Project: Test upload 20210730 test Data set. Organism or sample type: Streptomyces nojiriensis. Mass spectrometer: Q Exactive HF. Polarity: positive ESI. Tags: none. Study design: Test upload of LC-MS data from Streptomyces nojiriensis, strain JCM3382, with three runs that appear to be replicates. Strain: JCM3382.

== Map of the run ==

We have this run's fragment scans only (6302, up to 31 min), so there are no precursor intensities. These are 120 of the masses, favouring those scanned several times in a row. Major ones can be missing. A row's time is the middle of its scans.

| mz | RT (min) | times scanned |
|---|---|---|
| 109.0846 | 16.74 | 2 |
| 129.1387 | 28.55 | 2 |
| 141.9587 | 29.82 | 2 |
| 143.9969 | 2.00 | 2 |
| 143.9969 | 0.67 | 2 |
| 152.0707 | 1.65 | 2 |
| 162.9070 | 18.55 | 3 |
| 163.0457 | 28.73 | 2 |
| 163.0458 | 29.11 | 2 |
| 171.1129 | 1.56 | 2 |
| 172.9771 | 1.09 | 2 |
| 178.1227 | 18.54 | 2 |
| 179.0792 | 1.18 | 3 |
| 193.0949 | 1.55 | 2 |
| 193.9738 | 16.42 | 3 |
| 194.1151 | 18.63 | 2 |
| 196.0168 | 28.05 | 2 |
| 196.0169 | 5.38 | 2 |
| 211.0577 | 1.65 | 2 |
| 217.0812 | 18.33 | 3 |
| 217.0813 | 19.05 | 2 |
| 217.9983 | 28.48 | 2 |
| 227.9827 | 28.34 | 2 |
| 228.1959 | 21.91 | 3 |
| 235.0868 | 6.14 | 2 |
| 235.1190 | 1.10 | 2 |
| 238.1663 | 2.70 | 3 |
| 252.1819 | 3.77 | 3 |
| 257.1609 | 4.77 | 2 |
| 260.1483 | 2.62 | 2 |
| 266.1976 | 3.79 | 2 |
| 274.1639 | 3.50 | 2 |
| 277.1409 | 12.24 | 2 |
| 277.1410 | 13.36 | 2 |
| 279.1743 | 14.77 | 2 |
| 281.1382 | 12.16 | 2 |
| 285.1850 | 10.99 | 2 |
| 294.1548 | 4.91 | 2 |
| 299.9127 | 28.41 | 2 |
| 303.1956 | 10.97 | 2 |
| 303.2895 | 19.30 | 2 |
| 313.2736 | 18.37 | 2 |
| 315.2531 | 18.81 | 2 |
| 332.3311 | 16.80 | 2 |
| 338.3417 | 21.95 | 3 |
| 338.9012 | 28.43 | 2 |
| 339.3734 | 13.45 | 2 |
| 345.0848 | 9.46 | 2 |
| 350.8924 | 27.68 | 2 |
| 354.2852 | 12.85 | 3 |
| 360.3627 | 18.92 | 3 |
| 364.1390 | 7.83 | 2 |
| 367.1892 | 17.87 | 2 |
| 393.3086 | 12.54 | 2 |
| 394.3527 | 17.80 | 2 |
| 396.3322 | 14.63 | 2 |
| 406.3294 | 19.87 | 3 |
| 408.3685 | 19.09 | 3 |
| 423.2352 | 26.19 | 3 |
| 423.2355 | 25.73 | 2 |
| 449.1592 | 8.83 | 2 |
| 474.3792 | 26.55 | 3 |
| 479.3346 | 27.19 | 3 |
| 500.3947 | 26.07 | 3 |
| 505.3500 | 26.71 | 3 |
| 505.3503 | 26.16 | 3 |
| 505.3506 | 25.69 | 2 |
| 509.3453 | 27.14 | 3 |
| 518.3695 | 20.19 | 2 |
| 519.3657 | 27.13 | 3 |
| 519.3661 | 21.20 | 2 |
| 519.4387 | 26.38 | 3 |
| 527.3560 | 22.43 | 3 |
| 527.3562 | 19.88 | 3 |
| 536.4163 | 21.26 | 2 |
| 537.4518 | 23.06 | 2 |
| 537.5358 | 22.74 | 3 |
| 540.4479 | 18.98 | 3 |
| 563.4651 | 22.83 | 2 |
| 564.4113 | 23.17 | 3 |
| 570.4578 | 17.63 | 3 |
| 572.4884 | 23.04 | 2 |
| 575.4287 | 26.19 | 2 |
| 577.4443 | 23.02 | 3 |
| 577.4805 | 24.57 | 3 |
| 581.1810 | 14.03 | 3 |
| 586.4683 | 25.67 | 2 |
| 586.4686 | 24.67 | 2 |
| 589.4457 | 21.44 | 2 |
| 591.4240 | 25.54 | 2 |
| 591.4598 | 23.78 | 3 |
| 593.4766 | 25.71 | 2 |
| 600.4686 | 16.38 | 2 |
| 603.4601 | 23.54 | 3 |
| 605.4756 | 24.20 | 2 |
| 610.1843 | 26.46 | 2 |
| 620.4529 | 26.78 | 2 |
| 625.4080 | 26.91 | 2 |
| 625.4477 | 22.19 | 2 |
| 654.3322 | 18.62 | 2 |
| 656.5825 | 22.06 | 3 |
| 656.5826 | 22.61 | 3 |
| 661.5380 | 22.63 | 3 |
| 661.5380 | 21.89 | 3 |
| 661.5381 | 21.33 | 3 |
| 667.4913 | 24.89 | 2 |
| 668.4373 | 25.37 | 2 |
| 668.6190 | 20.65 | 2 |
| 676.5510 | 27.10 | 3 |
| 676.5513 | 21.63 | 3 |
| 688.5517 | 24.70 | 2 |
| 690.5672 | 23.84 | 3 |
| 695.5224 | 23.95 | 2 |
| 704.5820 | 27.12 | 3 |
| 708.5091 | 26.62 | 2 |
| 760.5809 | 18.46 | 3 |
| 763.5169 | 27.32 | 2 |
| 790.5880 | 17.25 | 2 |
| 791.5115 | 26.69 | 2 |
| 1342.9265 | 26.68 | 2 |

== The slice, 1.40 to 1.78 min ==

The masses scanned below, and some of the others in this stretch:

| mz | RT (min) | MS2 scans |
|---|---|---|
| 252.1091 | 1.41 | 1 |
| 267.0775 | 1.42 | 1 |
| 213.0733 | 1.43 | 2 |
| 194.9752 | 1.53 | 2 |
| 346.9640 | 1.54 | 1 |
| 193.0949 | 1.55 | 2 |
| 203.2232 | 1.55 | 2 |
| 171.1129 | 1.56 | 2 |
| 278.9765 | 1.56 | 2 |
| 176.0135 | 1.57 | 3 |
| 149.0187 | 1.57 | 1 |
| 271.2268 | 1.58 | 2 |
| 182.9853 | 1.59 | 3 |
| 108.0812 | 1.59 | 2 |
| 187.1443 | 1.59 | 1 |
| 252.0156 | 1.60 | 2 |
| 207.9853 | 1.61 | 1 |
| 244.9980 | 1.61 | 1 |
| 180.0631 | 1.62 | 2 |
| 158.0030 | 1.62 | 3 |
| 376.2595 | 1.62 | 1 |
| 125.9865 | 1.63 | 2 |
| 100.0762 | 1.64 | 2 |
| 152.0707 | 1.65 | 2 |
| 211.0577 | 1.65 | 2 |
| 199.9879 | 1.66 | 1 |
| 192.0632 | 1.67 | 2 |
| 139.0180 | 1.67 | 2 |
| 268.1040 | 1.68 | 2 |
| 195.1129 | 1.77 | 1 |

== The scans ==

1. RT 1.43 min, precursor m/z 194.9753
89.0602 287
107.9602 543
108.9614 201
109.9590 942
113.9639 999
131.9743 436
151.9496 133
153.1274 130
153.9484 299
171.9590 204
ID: Reads as inorganic or metal-containing ion. (p = 0.80)

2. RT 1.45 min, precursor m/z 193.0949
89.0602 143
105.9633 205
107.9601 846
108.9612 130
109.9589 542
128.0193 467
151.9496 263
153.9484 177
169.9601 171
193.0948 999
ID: Ion formula C8H14N2NaO2+; adduct and structure open. This ion alone may not settle the call. Much of the strong signal is not assigned to this ion.

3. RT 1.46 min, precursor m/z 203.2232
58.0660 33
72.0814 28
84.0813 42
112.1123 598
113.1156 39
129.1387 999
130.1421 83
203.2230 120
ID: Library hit: Spermine; C10H26N4; [M+H]+; NCCCNCCCCNCCCN. A positional isomer or stereoisomer could give the same spectrum. (Organic nitrogen compounds > Organonitrogen compounds).
Annotated peaks: 58.0660 = C3H8N+; 72.0814 = C4H10N+; 84.0813 = C5H10N+; 129.1387 = C7H17N2+ (C3H10N2 lost); 203.2230 = C10H27N4+ precursor

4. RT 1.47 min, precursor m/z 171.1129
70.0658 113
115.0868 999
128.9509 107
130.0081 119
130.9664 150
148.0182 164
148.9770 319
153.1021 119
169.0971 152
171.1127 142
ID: Ion C8H15N2O2+, likely [M+H]+ of C8H14N2O2; structure open. (p = 0.85).
Ranked candidates for C8H14N2O2 [M+H]+: 0.20 N-(2-oxopiperidin-3-yl)propanamide, CCC(=O)NC1CCCNC1=O; 0.80 not listed
Annotated peaks: 70.0658 = C4H8N+; 115.0868 = C5H11N2O+ (C3H4O lost); 153.1021 = C8H13N2O+ (H2O lost); 171.1127 = C8H15N2O2+ precursor

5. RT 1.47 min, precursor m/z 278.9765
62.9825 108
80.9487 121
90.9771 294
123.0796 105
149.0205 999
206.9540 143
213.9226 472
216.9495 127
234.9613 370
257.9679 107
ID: Reads as inorganic or metal-containing ion. (p = 0.80)

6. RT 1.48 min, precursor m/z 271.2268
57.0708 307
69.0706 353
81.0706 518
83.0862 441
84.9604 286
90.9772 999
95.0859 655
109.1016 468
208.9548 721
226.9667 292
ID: Best ion formula, uncertain: C16H31O3+. (p = 0.65).
Annotated peaks: 57.0708 = C4H9+; 69.0706 = C5H9+; 81.0706 = C6H9+; 83.0862 = C6H11+; 95.0859 = C7H11+; 109.1016 = C8H13+

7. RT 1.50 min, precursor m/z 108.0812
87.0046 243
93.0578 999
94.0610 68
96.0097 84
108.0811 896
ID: [M+H]+ of C7H9N; probably N-Methylaniline, CNc1ccccc1 or a near isomer. (p = 0.83). Likely class: Organonitrogen compounds.
Ranked candidates for C7H9N [M+H]+: 0.46 N-Methylaniline, CNc1ccccc1; 0.54 not listed
Annotated peaks: 93.0578 = C6H7N+•; 108.0811 = C7H10N+ precursor

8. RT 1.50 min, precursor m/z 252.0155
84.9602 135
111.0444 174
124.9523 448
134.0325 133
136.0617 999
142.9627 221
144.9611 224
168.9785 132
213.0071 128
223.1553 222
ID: No confident formula. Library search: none.

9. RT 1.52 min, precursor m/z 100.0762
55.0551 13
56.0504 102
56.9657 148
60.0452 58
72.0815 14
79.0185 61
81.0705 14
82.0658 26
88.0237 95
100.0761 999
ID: Neutral losses: H2O to 82.0658. No confident formula. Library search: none.

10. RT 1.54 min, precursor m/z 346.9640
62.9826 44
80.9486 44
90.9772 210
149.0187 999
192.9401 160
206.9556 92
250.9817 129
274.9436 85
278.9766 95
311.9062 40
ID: Reads as inorganic or metal-containing ion. (p = 0.80)

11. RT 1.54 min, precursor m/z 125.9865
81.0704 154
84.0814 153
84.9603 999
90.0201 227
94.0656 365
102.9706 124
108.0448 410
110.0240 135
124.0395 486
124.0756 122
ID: No confident formula. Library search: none.

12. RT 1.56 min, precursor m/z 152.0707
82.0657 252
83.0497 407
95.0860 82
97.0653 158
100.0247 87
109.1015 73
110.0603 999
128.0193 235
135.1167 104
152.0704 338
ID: Ion C8H10NO2+, likely [M+H]+ of C8H9NO2; structure open. (p = 0.93).
Annotated peaks: 82.0657 = C5H8N+ (C3H2O2 lost); 83.0497 = C5H7O+ (C3H3NO lost); 97.0653 = C6H9O+ (C2HNO lost); 110.0603 = C6H8NO+ (C2H2O lost); 152.0704 = C8H10NO2+ precursor

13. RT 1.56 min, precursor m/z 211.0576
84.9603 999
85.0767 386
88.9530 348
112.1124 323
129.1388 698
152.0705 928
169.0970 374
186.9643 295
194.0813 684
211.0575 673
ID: No confident formula. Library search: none.

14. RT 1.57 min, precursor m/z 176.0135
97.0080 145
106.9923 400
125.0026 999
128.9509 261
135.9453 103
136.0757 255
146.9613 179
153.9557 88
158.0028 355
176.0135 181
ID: Neutral losses: H2O to 158.0028. No confident formula. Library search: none.

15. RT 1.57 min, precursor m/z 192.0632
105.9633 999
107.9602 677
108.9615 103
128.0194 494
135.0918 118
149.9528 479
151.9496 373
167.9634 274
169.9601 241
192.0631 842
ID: No confident formula. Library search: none.

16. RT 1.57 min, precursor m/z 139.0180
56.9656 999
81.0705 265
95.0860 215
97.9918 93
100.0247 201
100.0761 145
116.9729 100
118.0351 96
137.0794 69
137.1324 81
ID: No confident formula. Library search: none.

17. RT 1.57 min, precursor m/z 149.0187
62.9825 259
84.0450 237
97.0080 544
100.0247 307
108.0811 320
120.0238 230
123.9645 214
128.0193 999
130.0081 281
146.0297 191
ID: No confident formula. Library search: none.

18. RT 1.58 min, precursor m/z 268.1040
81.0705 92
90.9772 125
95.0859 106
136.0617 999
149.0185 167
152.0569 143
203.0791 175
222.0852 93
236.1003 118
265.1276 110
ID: [M+H]+ of C10H13N5O4; a weak lead is Adenosine, Nc1ncnc2c1ncn2C1OC(CO)C(O)C1O or something close to it. (p = 0.55).
Ranked candidates for C10H13N5O4 [M+H]+: 0.10 Adenosine, Nc1ncnc2c1ncn2C1OC(CO)C(O)C1O; 0.07 2-(hydroxymethyl)-5-(2-imino-1H-purin-9-yl)oxolane-3,4-diol, N=c1nc2c(c[nH]1)ncn2C1OC(CO)C(O)C1O; 0.03 2-(6-aminopurin-9-yl)oxane-3,4,5-triol, Nc1ncnc2c1ncn2C1OCC(O)C(O)C1O; 0.80 not listed
Annotated peaks: 81.0705 = C6H9+; 95.0859 = C7H11+; 136.0617 = C5H6N5+; 152.0569 = C5H6N5O+

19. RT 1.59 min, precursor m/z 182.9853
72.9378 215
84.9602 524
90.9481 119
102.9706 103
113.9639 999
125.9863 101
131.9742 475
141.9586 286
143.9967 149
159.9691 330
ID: Reads as inorganic or metal-containing ion. (p = 0.80)

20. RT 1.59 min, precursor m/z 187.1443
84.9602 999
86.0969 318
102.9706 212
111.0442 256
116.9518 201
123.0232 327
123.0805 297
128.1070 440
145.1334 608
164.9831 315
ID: Best ion formula, uncertain: C9H19N2O2+. The call may need more than this one scan. Much of the strong signal is not assigned to this ion.

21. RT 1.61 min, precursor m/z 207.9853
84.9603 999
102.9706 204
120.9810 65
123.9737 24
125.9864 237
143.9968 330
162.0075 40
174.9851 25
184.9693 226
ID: Reads as inorganic or metal-containing ion. (p = 0.80)

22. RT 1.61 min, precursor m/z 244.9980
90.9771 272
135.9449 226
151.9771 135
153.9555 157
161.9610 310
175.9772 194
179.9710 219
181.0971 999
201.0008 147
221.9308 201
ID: Reads as inorganic or metal-containing ion. (p = 0.65)

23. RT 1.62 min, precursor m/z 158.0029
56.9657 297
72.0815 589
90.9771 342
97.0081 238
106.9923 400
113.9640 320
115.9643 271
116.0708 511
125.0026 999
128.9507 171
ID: No confident formula. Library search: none.

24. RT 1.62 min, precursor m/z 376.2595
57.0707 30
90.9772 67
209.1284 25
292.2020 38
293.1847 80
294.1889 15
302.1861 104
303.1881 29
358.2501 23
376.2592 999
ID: Best ion formula, uncertain: C21H34N3O3+. The call may need more than this one scan. (p = 0.74).
Ranked candidates for C21H33N3O3 [M+H]+: 0.31 CC(C)(C)C(=O)Nc1cc(NC(=O)C(C)(C)C)cc(NC(=O)C(C)(C)C)c1; 0.07 N-[3,5-bis(2-methylbutanoylamino)phenyl]-2-methylbutanamide, CCC(C)C(=O)Nc1cc(NC(=O)C(C)CC)cc(NC(=O)C(C)CC)c1; 0.62 not listed
Annotated peaks: 57.0707 = C4H9+; 209.1284 = C11H17N2O2+; 292.2020 = C16H26N3O2+ (C5H8O lost); 302.1861 = C17H24N3O2+ (C4H10O lost); 358.2501 = C21H32N3O2+ (H2O lost); 376.2592 = C21H34N3O3+ precursor

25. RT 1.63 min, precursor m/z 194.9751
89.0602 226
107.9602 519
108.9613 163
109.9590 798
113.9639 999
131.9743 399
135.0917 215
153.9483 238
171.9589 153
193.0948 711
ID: Reads as inorganic or metal-containing ion. (p = 0.80)

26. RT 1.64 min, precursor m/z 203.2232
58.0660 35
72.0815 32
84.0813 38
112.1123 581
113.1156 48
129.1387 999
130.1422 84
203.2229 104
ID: Putatively Spermine (C10H26N4, [M+H]+): C(N)CCNCCCCNCCCN. (Organic nitrogen compounds / Organonitrogen compounds).
Annotated peaks: 58.0660 = C3H8N+; 72.0815 = C4H10N+; 84.0813 = C5H10N+; 129.1387 = C7H17N2+ (C3H10N2 lost); 203.2229 = C10H27N4+ precursor

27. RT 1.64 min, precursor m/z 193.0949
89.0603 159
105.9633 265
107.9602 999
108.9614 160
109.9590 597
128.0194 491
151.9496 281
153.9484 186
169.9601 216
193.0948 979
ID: Comes out with scan 4, and the two masses fit one molecule, C8H14N2O2, as [M+H]+ there and [M+Na]+ here. The ion is then C8H14N2NaO2+.

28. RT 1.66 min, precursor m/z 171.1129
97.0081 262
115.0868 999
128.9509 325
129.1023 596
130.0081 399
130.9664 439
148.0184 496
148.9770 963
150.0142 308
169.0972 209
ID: Ion C8H15N2O2+, likely [M+H]+ of C8H14N2O2; structure open. Much of the strong signal is not assigned to this ion.

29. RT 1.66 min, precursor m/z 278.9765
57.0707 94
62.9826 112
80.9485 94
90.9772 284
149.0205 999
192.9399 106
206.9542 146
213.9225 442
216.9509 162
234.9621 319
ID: Reads as inorganic or metal-containing ion. (p = 0.80)

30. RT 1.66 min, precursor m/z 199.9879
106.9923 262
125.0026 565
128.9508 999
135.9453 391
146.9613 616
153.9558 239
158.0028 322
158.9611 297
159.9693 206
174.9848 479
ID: Likely iron adduct ion: FeC5H8N2O3+. (p = 0.95)

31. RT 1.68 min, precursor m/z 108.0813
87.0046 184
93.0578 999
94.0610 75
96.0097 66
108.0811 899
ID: [M+H]+ of C7H9N; probably N-Methylaniline, CNc1ccccc1 or a near isomer. (p = 0.83). Likely class: Organonitrogen compounds.
Ranked candidates for C7H9N [M+H]+: 0.46 N-Methylaniline, CNc1ccccc1; 0.54 not listed
Annotated peaks: 93.0578 = C6H7N+•; 108.0811 = C7H10N+ precursor

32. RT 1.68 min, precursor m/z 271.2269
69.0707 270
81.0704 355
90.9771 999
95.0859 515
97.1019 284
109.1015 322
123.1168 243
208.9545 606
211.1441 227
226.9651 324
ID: Best ion formula, uncertain: C16H31O3+. (p = 0.65).
Annotated peaks: 69.0707 = C5H9+; 81.0704 = C6H9+; 95.0859 = C7H11+; 97.1019 = C7H13+; 109.1015 = C8H13+; 123.1168 = C9H15+

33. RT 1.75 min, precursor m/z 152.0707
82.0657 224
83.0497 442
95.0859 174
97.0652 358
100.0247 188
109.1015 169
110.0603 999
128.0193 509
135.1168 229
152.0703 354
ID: Ion C8H10NO2+, likely [M+H]+ of C8H9NO2; structure open. (p = 0.83).
Annotated peaks: 82.0657 = C5H8N+ (C3H2O2 lost); 83.0497 = C5H7O+ (C3H3NO lost); 97.0652 = C6H9O+ (C2HNO lost); 110.0603 = C6H8NO+ (C2H2O lost); 152.0703 = C8H10NO2+ precursor

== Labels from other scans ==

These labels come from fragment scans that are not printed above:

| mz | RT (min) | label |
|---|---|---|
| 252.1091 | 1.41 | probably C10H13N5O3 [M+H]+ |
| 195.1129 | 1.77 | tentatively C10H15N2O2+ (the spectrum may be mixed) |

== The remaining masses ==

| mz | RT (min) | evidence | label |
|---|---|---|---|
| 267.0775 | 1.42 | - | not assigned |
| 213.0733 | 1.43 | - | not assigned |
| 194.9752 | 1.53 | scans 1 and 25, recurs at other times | probably an inorganic or metal-containing ion (perhaps background, or a peak's tail) |
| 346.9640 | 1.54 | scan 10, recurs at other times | probably an inorganic or metal-containing ion (perhaps background, or a peak's tail) |
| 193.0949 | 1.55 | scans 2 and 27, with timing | probably [M+Na]+ of the molecule that gives 171.1129 (C8H14N2O2) |
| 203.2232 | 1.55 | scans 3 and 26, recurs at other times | putatively Spermine, C10H26N4 [M+H]+ (perhaps background, or a peak's tail) |
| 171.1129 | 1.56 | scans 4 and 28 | probably C8H14N2O2 [M+H]+ |
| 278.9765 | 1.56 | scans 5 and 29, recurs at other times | probably an inorganic or metal-containing ion (perhaps background, or a peak's tail) |
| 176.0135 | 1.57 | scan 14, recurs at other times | not assigned (perhaps background, or a peak's tail) |
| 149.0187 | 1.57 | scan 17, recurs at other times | not assigned (perhaps background, or a peak's tail) |
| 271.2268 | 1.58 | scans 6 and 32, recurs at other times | tentatively C16H31O3+ (perhaps background, or a peak's tail) |
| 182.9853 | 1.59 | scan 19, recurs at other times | probably an inorganic or metal-containing ion (perhaps background, or a peak's tail) |
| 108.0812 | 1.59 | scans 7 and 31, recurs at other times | likely N-Methylaniline or an isomer, C7H9N [M+H]+ (perhaps background, or a peak's tail) |
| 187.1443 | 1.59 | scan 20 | tentatively C9H19N2O2+ (the spectrum may be mixed) |
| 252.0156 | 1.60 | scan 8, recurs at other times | not assigned (perhaps background, or a peak's tail) |
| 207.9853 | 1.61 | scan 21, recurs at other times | probably an inorganic or metal-containing ion (perhaps background, or a peak's tail) |
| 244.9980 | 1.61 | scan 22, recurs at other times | probably an inorganic or metal-containing ion (perhaps background, or a peak's tail) |
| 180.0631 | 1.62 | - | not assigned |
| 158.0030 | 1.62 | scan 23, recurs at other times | not assigned (perhaps background, or a peak's tail) |
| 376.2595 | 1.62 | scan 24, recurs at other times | tentatively C21H34N3O3+ (perhaps background, or a peak's tail) |
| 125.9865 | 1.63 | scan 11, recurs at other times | not assigned (perhaps background, or a peak's tail) |
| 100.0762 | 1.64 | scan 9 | not assigned |
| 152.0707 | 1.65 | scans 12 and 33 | probably C8H9NO2 [M+H]+ |
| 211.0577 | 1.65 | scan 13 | not assigned |
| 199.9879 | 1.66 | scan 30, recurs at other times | probably an iron adduct ion (perhaps background, or a peak's tail) |
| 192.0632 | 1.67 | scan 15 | not assigned |
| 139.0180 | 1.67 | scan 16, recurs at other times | not assigned (perhaps background, or a peak's tail) |
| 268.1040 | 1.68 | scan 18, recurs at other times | tentatively Adenosine or an isomer, C10H13N5O4 [M+H]+ (perhaps background, or a peak's tail) |

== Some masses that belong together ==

- At 1.56 min, 2 masses probably come from one molecule, C8H14N2O2: 171.1129 [M+H]+ and 193.0949 [M+Na]+.